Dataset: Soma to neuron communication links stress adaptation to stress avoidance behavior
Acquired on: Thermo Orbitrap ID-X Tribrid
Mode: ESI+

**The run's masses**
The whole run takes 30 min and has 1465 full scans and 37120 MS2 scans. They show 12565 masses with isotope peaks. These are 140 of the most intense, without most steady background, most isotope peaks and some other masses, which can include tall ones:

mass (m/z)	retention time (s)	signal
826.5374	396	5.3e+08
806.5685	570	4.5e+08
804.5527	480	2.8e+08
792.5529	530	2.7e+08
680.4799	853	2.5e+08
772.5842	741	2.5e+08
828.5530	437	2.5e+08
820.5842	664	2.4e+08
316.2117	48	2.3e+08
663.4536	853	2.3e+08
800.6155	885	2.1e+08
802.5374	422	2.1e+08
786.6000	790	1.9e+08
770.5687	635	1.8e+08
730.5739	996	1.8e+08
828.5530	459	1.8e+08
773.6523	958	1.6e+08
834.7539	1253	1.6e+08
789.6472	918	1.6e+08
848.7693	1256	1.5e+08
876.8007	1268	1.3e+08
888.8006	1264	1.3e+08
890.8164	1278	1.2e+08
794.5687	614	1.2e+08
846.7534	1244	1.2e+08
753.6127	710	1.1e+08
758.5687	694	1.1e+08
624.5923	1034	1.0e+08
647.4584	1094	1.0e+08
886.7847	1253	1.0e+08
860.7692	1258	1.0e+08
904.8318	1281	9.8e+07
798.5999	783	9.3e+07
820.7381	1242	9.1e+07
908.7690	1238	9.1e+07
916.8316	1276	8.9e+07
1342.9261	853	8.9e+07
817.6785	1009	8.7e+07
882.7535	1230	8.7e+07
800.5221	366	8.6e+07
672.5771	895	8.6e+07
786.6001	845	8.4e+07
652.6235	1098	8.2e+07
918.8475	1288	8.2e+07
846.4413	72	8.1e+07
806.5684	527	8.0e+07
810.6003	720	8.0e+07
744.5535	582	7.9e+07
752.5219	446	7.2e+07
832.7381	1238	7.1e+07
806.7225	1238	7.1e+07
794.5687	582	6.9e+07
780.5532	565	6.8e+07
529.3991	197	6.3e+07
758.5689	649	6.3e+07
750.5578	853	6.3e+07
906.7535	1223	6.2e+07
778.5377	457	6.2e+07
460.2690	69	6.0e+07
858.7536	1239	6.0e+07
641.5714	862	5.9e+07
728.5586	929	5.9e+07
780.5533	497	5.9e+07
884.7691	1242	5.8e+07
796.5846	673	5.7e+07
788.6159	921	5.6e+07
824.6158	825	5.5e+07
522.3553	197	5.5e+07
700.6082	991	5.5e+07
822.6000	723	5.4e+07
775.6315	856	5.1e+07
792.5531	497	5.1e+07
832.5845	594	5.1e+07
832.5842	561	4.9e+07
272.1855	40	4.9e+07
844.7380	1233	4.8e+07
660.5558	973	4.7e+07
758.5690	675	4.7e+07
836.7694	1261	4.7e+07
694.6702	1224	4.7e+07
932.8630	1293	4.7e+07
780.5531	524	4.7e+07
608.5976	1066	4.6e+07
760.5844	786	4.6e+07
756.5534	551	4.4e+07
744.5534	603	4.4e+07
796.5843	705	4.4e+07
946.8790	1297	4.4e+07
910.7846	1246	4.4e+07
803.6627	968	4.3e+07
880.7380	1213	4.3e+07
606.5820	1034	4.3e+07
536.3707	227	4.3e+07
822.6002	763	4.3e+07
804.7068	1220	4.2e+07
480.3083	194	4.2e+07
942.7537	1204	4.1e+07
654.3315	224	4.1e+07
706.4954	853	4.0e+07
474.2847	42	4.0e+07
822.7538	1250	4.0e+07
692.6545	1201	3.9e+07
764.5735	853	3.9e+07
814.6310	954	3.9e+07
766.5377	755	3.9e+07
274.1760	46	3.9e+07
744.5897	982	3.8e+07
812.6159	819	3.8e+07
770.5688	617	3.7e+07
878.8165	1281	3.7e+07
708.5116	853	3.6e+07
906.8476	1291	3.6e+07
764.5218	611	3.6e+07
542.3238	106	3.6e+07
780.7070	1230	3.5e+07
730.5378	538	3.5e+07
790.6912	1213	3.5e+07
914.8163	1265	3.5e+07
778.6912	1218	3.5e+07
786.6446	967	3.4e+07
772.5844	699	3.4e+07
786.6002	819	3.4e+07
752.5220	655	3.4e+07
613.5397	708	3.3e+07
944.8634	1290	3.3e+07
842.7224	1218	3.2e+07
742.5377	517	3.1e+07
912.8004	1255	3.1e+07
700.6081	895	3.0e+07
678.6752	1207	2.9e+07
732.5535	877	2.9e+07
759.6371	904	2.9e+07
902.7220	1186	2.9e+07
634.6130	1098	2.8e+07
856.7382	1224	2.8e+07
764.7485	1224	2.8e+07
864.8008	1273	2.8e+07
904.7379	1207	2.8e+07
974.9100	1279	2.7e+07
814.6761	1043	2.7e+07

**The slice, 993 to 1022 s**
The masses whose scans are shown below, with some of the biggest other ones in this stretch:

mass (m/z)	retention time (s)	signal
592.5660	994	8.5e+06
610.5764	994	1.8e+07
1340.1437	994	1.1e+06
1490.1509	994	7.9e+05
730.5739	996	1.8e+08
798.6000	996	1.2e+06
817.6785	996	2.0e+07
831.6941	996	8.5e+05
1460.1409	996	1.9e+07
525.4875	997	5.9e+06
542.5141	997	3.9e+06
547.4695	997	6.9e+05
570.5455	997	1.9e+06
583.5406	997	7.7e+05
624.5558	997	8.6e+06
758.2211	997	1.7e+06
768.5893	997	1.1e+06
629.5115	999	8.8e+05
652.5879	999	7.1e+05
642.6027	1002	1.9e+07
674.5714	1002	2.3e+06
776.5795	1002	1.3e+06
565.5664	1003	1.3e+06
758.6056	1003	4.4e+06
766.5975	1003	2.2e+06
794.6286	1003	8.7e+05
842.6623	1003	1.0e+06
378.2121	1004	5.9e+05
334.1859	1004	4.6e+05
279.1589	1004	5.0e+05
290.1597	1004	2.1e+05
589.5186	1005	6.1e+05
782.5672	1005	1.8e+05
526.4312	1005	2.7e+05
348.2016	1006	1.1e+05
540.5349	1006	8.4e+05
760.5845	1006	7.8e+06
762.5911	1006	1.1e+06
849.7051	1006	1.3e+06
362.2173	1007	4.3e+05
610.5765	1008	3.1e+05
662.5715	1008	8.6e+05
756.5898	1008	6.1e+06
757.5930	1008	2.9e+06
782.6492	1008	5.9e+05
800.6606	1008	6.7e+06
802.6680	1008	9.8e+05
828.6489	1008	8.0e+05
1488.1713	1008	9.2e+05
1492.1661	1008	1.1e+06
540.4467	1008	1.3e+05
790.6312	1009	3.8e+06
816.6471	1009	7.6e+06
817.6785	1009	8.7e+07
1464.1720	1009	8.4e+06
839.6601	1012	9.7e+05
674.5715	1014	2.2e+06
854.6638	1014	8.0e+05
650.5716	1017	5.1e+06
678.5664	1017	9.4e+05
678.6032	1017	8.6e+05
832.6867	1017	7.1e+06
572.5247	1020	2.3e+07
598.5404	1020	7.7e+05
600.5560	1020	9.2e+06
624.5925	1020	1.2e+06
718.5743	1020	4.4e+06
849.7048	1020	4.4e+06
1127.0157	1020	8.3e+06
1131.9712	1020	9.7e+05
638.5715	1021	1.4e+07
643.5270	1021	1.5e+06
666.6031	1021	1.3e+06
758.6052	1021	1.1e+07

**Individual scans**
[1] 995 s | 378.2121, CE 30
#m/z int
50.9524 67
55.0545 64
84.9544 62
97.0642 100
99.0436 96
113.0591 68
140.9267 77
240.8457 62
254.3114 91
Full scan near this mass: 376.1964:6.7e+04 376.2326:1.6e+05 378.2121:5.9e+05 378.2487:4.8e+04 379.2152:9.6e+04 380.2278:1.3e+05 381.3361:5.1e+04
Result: Tentative composition C17H32NO8+. Some main peaks are unassigned, so the spectrum may be mixed.

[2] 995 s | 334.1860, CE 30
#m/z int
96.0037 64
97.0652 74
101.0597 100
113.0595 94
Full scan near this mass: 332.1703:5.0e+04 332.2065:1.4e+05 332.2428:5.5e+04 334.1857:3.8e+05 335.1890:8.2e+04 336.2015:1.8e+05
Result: Tentative composition C15H28NO7+.
Peaks:
  97.0652 = C6H9O+
  101.0597 = C5H9O2+
  113.0595 = C6H9O2+

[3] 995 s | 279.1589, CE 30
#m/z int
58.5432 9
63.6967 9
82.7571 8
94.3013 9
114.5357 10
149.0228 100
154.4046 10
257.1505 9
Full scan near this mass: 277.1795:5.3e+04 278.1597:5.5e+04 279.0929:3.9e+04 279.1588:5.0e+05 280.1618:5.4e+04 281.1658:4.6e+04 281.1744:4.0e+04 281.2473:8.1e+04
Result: Ion C16H23O4+, likely [M+H]+ of C16H22O4; structure open. This scan alone may not settle the call.
Peaks:
  149.0228 = C8H5O3+ (loss of C8H18O)

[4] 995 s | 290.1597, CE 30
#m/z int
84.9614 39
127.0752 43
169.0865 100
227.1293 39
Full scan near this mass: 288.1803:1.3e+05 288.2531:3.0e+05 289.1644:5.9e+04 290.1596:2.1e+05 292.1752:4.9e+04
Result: Ion C13H24NO6+, likely [M+NH4]+ of C13H20O6; structure open. This scan alone may not settle the call.
Peaks:
  127.0752 = C7H11O2+ (loss of C6H13NO4)
  169.0865 = C9H13O3+ (loss of C4H11NO3)

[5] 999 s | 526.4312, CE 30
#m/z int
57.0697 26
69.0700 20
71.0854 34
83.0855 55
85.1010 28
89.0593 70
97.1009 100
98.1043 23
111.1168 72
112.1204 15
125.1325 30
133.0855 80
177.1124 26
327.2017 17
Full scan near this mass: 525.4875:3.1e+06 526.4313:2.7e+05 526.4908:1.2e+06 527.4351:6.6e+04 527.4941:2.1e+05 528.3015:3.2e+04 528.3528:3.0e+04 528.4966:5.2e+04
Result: Ion C27H60NO8+, likely [M+NH4]+ of C27H56O8; structure open.
Peaks:
  57.0697 = C4H9+
  69.0700 = C5H9+
  71.0854 = C5H11+
  83.0855 = C6H11+
  85.1010 = C6H13+
  97.1009 = C7H13+
  111.1168 = C8H15+
  125.1325 = C9H17+
Possible structures for C27H56O8 [M+NH4]+ (probability):
  CCCCCCCCCCCCCOCCOCCOCCOCCOCCOCCOCCO 0.18
  CC(C)CCCCCCCCCCOCCOCCOCCOCCOCCOCCOCCO 0.14
  something else 0.68

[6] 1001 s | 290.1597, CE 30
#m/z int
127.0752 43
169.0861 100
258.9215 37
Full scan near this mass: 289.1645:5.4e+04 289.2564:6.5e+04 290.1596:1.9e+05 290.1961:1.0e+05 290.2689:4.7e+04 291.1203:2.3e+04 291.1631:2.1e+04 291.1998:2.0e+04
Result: Ion formula C13H24NO6+; adduct and structure open.
Peaks:
  127.0752 = C7H11O2+ (loss of C6H13NO4)
  169.0861 = C9H13O3+ (loss of C4H11NO3)

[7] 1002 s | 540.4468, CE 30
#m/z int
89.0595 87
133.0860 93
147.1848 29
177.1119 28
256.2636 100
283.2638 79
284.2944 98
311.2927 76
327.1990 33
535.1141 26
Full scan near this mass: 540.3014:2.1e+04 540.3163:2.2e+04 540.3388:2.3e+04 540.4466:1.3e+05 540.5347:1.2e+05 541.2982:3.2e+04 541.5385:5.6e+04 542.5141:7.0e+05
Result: Ion formula C28H62NO8+; adduct and structure open.
Peaks:
  256.2636 = C16H34NO+
  284.2944 = C18H38NO+

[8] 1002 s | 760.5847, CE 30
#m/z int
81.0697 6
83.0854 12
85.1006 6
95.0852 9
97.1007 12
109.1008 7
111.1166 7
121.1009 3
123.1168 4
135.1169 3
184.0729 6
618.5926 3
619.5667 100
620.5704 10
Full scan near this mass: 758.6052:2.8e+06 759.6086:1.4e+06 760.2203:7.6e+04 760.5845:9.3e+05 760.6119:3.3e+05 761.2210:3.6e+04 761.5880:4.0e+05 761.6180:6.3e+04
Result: Ion formula C42H83NO8P+; adduct and structure open.
Peaks:
  81.0697 = C6H9+
  83.0854 = C6H11+
  85.1006 = C6H13+
  95.0852 = C7H11+
  97.1007 = C7H13+
  109.1008 = C8H13+
  111.1166 = C8H15+
  123.1168 = C9H15+
  184.0729 = C5H15NO4P+

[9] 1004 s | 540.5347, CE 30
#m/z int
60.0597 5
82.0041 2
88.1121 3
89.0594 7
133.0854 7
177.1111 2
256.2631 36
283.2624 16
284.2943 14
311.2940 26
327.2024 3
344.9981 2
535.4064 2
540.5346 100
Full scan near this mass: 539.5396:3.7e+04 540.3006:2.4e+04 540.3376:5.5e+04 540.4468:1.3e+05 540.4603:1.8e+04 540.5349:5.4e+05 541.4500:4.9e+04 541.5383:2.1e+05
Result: Ion formula C34H70NO3+; adduct and structure open.
Peaks:
  88.1121 = C5H14N+
  256.2631 = C16H34NO+
  283.2624 = C18H35O2+
  284.2943 = C18H38NO+
  311.2940 = C20H39O2+
  540.5346 = precursor

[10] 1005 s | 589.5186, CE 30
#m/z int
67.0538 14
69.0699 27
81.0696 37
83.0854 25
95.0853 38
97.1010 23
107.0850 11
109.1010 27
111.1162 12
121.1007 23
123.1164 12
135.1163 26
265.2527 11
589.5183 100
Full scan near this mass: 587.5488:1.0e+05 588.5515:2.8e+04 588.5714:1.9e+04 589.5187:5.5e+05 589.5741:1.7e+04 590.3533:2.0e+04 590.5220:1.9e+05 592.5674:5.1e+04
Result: Ion formula C38H69O4+; adduct and structure open.
Peaks:
  67.0538 = C5H7+
  69.0699 = C5H9+
  81.0696 = C6H9+
  83.0854 = C6H11+
  95.0853 = C7H11+
  97.1010 = C7H13+
  107.0850 = C8H11+
  109.1010 = C8H13+
  111.1162 = C8H15+
  121.1007 = C9H13+
  123.1164 = C9H15+
  135.1163 = C10H15+
  265.2527 = C18H33O+
  589.5183 = precursor

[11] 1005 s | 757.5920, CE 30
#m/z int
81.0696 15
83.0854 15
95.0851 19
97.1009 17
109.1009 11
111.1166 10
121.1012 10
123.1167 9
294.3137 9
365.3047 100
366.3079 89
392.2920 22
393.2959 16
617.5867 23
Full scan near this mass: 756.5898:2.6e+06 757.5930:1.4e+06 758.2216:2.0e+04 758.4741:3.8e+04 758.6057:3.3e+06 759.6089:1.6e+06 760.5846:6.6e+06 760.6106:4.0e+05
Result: Likely the lipid PE O-38:3 (C43H82NO7P, [M+H]+). The selected precursor is its M+1 isotope peak.

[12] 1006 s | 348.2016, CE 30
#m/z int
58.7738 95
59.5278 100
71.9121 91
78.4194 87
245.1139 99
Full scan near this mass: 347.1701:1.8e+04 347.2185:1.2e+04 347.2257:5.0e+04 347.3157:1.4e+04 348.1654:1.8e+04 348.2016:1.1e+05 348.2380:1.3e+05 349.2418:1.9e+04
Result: Tentative composition C16H30NO7+. Another ion of the same compound would help confirm this. Some main peaks are unassigned, so the spectrum may be mixed. The spectrum may be mixed.

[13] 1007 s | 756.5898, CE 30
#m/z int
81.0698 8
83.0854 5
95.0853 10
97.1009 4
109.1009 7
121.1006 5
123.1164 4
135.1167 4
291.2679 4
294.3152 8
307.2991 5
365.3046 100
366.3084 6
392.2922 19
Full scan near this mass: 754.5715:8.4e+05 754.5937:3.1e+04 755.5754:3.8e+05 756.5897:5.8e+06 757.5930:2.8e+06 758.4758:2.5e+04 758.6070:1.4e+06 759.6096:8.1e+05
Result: Ion formula C43H83NO7P+; adduct and structure open.
Peaks:
  81.0698 = C6H9+
  83.0854 = C6H11+
  95.0853 = C7H11+
  109.1009 = C8H13+
  121.1006 = C9H13+
  294.3152 = C20H40N+
  307.2991 = C21H39O+
  365.3046 = C23H41O3+
  392.2922 = C20H43NO4P+

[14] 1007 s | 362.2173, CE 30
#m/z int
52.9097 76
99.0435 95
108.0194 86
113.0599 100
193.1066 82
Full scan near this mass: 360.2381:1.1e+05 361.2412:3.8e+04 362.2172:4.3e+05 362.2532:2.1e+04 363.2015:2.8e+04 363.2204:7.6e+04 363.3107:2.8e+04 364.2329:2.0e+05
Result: Tentative composition C17H32NO7+. This scan alone may not settle the call.
Peaks:
  99.0435 = C5H7O2+
  108.0194 = C6H4O2+•
  113.0599 = C6H9O2+
  193.1066 = C8H17O5+ (loss of C9H15NO2)
Possible structures for C17H28O7 [M+NH4]+ (probability):
  [6-oxo-6-(2-prop-2-enoyloxyethoxy)hexyl] 6-hydroxyhexanoate, C=CC(=O)OCCOC(=O)CCCCCOC(=O)CCCCCO 0.25
  something else 0.75

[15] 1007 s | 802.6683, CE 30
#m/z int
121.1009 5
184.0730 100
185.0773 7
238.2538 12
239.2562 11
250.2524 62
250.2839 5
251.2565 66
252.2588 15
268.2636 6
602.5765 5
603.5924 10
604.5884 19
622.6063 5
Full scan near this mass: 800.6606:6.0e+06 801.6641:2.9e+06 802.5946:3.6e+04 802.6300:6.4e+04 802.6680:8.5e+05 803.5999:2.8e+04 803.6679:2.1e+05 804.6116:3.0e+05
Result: ether phosphatidylcholine; PC O-38:1; C46H92NO7P; [M+H]+.
Peaks:
  121.1009 = C9H13+
  184.0730 = C5H15NO4P+
  250.2524 = C17H32N+
  268.2636 = C17H34NO+

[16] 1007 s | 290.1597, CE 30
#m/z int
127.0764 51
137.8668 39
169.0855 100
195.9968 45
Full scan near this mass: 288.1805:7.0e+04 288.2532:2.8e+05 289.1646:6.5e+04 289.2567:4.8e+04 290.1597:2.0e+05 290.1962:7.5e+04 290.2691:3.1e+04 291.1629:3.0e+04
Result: Tentative composition C13H24NO6+.

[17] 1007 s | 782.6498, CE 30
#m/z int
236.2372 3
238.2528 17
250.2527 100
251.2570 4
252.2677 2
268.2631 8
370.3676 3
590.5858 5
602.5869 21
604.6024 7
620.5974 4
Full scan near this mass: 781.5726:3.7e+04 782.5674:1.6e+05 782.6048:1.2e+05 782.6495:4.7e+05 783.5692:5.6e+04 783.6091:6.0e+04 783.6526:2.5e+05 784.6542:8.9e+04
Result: Ion C46H88NO8+, likely [M+H]+ of C46H87NO8; structure open.
Peaks:
  238.2528 = C16H32N+
  250.2527 = C17H32N+
  268.2631 = C17H34NO+
  590.5858 = C39H76NO2+ (loss of C7H12O6)
  602.5869 = C40H76NO2+ (loss of C6H12O6)
  604.6024 = C40H78NO2+ (loss of C6H10O6)
  620.5974 = C40H78NO3+ (loss of C6H10O5)

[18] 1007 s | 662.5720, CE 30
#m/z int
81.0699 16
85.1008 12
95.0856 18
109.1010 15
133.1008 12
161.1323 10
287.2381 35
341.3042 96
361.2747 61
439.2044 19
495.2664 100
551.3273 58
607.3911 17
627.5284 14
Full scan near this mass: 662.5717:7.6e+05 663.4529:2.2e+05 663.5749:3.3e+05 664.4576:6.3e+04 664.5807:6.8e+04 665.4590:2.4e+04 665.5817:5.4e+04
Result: Ion formula C41H76NO5+; adduct and structure open.

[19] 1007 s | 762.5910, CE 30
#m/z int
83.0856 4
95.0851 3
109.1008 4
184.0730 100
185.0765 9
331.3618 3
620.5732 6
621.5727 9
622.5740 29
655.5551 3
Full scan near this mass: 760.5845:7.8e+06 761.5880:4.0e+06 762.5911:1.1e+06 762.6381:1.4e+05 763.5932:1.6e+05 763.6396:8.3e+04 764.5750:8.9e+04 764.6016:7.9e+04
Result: Tentative composition C42H83NO8P+. The selected precursor is its M+2 isotope peak.

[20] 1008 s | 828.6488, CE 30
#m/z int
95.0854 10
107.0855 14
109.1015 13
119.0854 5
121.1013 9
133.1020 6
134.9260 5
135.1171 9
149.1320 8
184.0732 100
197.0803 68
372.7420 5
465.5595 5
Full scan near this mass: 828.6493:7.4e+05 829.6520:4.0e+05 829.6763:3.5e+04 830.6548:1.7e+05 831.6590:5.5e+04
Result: Ion formula C47H91NO8P+; adduct and structure open. This scan alone may not settle the call.
Peaks:
  95.0854 = C7H11+
  107.0855 = C8H11+
  109.1015 = C8H13+
  119.0854 = C9H11+
  121.1013 = C9H13+
  135.1171 = C10H15+
  149.1320 = C11H17+
  184.0732 = C5H15NO4P+
  197.0803 = C10H13O4+

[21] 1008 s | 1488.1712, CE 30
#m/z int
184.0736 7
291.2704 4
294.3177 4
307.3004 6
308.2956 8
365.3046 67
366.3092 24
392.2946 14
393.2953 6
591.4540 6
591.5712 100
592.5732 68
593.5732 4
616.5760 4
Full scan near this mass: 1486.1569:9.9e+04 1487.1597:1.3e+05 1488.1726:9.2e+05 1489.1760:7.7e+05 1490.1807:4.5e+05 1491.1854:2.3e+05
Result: Tentative composition C84H165N2O14P2+. Another ion of the same compound would help confirm this. Some main peaks are unassigned, so the spectrum may be mixed.

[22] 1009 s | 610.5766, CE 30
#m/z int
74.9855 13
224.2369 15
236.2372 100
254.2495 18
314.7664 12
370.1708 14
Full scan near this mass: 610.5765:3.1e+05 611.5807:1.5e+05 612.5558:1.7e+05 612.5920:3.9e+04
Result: A weak lead: Cer 38:1;O3, C38H75NO4, [M+H]+. This scan alone may not settle the call.
Peaks:
  224.2369 = C15H30N+
  236.2372 = C16H30N+

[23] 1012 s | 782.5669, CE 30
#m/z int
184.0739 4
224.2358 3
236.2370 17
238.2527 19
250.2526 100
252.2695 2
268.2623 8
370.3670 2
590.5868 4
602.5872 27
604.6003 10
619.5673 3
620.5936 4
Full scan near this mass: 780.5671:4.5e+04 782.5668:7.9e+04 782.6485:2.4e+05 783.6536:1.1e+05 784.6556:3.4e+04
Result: [M+Na]+ of PE 37:1, C42H82NO8P. Another ion of the same compound would help confirm this.
Peaks:
  236.2370 = C16H30N+
  238.2527 = C16H32N+
  250.2526 = C17H32N+
  268.2623 = C17H34NO+
  590.5868 = C39H76NO2+ (loss of C3H6NaO6P)
  620.5936 = C38H79NNaO3+ (loss of C4H3O5P)

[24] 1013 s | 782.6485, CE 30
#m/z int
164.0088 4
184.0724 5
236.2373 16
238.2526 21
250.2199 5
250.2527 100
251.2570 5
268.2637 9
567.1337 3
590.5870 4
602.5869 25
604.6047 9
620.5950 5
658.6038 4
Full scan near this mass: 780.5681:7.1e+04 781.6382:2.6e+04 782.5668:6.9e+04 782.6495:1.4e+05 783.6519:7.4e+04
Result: Ion C46H88NO8+, likely [M+H]+ of C46H87NO8; structure open.
Peaks:
  236.2373 = C16H30N+
  238.2526 = C16H32N+
  250.2527 = C17H32N+
  268.2637 = C17H34NO+
  590.5870 = C39H76NO2+ (loss of C7H12O6)
  602.5869 = C40H76NO2+ (loss of C6H12O6)
  620.5950 = C40H78NO3+ (loss of C6H10O5)

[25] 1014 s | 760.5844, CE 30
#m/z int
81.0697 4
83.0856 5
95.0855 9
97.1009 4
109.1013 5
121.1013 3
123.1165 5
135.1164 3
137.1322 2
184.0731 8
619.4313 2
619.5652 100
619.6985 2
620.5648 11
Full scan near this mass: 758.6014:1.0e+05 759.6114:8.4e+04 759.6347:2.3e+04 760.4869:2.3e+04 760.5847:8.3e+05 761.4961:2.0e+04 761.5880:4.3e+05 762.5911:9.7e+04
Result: Ion formula C42H83NO8P+; adduct and structure open. Class: Glycerophospholipids.
Peaks:
  83.0856 = C6H11+
  95.0855 = C7H11+
  97.1009 = C7H13+
  109.1013 = C8H13+
  123.1165 = C9H15+
  184.0731 = C5H15NO4P+
  619.5652 = C40H75O4+ (loss of C2H8NO4P)

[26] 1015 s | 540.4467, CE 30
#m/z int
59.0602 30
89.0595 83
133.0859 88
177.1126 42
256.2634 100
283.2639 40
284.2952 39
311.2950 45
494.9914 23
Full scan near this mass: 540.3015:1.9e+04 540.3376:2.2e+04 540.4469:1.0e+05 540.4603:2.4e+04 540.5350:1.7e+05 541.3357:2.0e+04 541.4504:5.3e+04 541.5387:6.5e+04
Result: Ion formula C28H62NO8+; adduct and structure open.
Peaks:
  256.2634 = C16H34NO+

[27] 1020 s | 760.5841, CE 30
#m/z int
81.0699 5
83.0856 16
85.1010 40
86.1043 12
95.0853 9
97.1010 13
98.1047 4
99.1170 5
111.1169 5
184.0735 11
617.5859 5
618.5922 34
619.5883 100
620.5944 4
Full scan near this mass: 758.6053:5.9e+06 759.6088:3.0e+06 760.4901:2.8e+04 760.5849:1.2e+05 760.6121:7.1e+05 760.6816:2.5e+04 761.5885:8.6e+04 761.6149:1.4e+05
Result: Ion formula C42H83NO8P+; adduct and structure open.
Peaks:
  81.0699 = C6H9+
  83.0856 = C6H11+
  85.1010 = C6H13+
  95.0853 = C7H11+
  97.1010 = C7H13+
  99.1170 = C7H15+
  111.1169 = C8H15+
  184.0735 = C5H15NO4P+
  617.5859 = C41H77O3+ (loss of CH6NO5P)

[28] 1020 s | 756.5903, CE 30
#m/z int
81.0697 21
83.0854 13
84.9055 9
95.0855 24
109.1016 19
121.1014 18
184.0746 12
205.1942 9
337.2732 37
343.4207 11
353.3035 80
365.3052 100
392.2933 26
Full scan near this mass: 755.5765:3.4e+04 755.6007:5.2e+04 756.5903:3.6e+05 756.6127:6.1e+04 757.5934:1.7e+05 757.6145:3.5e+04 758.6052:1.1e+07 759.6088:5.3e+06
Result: Ion C43H83NO7P+, likely [M+H]+ of C43H82NO7P; structure open.
Peaks:
  81.0697 = C6H9+
  83.0854 = C6H11+
  95.0855 = C7H11+
  109.1016 = C8H13+
  121.1014 = C9H13+
  205.1942 = C15H25+
  337.2732 = C21H37O3+
  353.3035 = C22H41O3+
  365.3052 = C23H41O3+
  392.2933 = C27H38NO+

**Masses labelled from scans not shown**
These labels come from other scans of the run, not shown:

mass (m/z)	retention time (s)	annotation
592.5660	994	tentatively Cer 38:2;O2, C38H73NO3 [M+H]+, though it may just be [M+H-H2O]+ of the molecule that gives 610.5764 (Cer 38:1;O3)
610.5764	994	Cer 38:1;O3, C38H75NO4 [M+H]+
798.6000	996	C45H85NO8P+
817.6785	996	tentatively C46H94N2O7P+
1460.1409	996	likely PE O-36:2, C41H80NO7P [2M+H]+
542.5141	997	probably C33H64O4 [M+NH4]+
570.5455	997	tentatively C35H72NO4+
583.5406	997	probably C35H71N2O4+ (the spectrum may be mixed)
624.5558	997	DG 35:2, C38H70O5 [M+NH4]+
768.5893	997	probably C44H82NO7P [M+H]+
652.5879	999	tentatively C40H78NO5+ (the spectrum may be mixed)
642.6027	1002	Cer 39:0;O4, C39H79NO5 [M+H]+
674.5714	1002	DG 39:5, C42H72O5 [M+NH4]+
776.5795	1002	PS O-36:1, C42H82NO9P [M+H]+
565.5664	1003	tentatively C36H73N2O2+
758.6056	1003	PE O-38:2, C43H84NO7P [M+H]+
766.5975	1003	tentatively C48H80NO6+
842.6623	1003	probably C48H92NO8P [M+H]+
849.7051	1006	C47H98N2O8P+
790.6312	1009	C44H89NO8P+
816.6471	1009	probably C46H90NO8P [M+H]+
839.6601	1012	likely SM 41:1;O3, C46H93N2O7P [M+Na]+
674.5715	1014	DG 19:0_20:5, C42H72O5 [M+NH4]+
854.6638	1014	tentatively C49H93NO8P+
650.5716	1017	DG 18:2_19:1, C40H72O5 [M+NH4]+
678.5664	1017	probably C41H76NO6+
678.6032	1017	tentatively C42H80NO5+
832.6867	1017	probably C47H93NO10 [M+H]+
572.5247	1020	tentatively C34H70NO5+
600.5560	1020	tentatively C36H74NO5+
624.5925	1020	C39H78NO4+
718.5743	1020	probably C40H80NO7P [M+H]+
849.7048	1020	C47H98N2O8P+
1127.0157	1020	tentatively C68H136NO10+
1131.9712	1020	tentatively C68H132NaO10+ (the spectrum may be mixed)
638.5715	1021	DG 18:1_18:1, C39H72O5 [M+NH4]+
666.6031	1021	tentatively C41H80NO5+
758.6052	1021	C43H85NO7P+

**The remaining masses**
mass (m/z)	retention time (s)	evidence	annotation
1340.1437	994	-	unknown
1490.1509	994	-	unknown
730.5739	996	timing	probably [M+H]+ of the molecule that gives 1460.1409 (likely PE O-36:2)
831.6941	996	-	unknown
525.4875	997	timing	probably [M+H]+ of the molecule that gives 542.5141 (C33H64O4)
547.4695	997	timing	probably [M+Na]+ of the molecule that gives 542.5141 (C33H64O4)
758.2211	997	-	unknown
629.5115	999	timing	probably [M+Na]+ of the molecule that gives 624.5558 (DG 35:2)
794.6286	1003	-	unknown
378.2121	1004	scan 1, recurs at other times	tentatively C17H32NO8+ (the spectrum may be mixed) (perhaps background, or a peak's tail)
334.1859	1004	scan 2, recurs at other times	tentatively C15H28NO7+ (perhaps background, or a peak's tail)
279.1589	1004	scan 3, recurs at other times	probably C16H22O4 [M+H]+ (perhaps background, or a peak's tail)
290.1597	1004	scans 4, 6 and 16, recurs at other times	probably C13H20O6 [M+NH4]+ (perhaps background, or a peak's tail)
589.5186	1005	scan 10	C38H69O4+
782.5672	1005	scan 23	likely PE 37:1, C42H82NO8P [M+Na]+
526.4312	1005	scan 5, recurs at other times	probably C27H56O8 [M+NH4]+ (perhaps background, or a peak's tail)
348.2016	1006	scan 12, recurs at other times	tentatively C16H30NO7+ (the spectrum may be mixed) (perhaps background, or a peak's tail)
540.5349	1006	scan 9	C34H70NO3+
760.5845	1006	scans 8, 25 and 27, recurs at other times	C42H83NO8P+ (perhaps background, or a peak's tail)
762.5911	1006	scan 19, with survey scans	probably an isotope peak of 760.5845
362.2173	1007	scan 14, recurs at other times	tentatively C17H32NO7+ (perhaps background, or a peak's tail)
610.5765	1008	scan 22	tentatively Cer 38:1;O3, C38H75NO4 [M+H]+
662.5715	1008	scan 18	probably C41H76NO5+
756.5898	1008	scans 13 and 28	probably C43H82NO7P [M+H]+
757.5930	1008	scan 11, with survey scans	probably an isotope peak of 756.5898
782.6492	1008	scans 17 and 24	probably C46H87NO8 [M+H]+
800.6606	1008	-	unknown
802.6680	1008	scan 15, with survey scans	probably an isotope peak of 800.6606, and not the ion that its scan alone suggests
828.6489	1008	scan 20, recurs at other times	probably C47H91NO8P+ (perhaps background, or a peak's tail)
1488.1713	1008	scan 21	tentatively C84H165N2O14P2+ (the spectrum may be mixed)
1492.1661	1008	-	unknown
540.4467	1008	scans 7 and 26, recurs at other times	C28H62NO8+ (perhaps background, or a peak's tail)
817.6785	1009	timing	probably [M+H]+ of the molecule that gives 839.6601 (likely SM 41:1;O3)
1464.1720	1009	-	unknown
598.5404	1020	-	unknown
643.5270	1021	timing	probably [M+Na]+ of the molecule that gives 638.5715 (DG 18:1_18:1)

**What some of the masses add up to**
- At 996 s, 2 masses probably come from one molecule, likely PE O-36:2 (C41H80NO7P): 1460.1409 [2M+H]+ and 730.5739 [M+H]+.
- At 997 s, 2 masses probably come from one molecule, DG 35:2 (C38H70O5): 624.5558 [M+NH4]+ and 629.5115 [M+Na]+.
- At 997 s, 3 masses probably come from one molecule, C33H64O4: 542.5141 [M+NH4]+, 525.4875 [M+H]+ and 547.4695 [M+Na]+.
- At 1012 s, 2 masses probably come from one molecule, likely SM 41:1;O3 (C46H93N2O7P): 839.6601 [M+Na]+ and 817.6785 [M+H]+.
- At 1021 s, 2 masses probably come from one molecule, DG 18:1_18:1 (C39H72O5): 638.5715 [M+NH4]+ and 643.5270 [M+Na]+.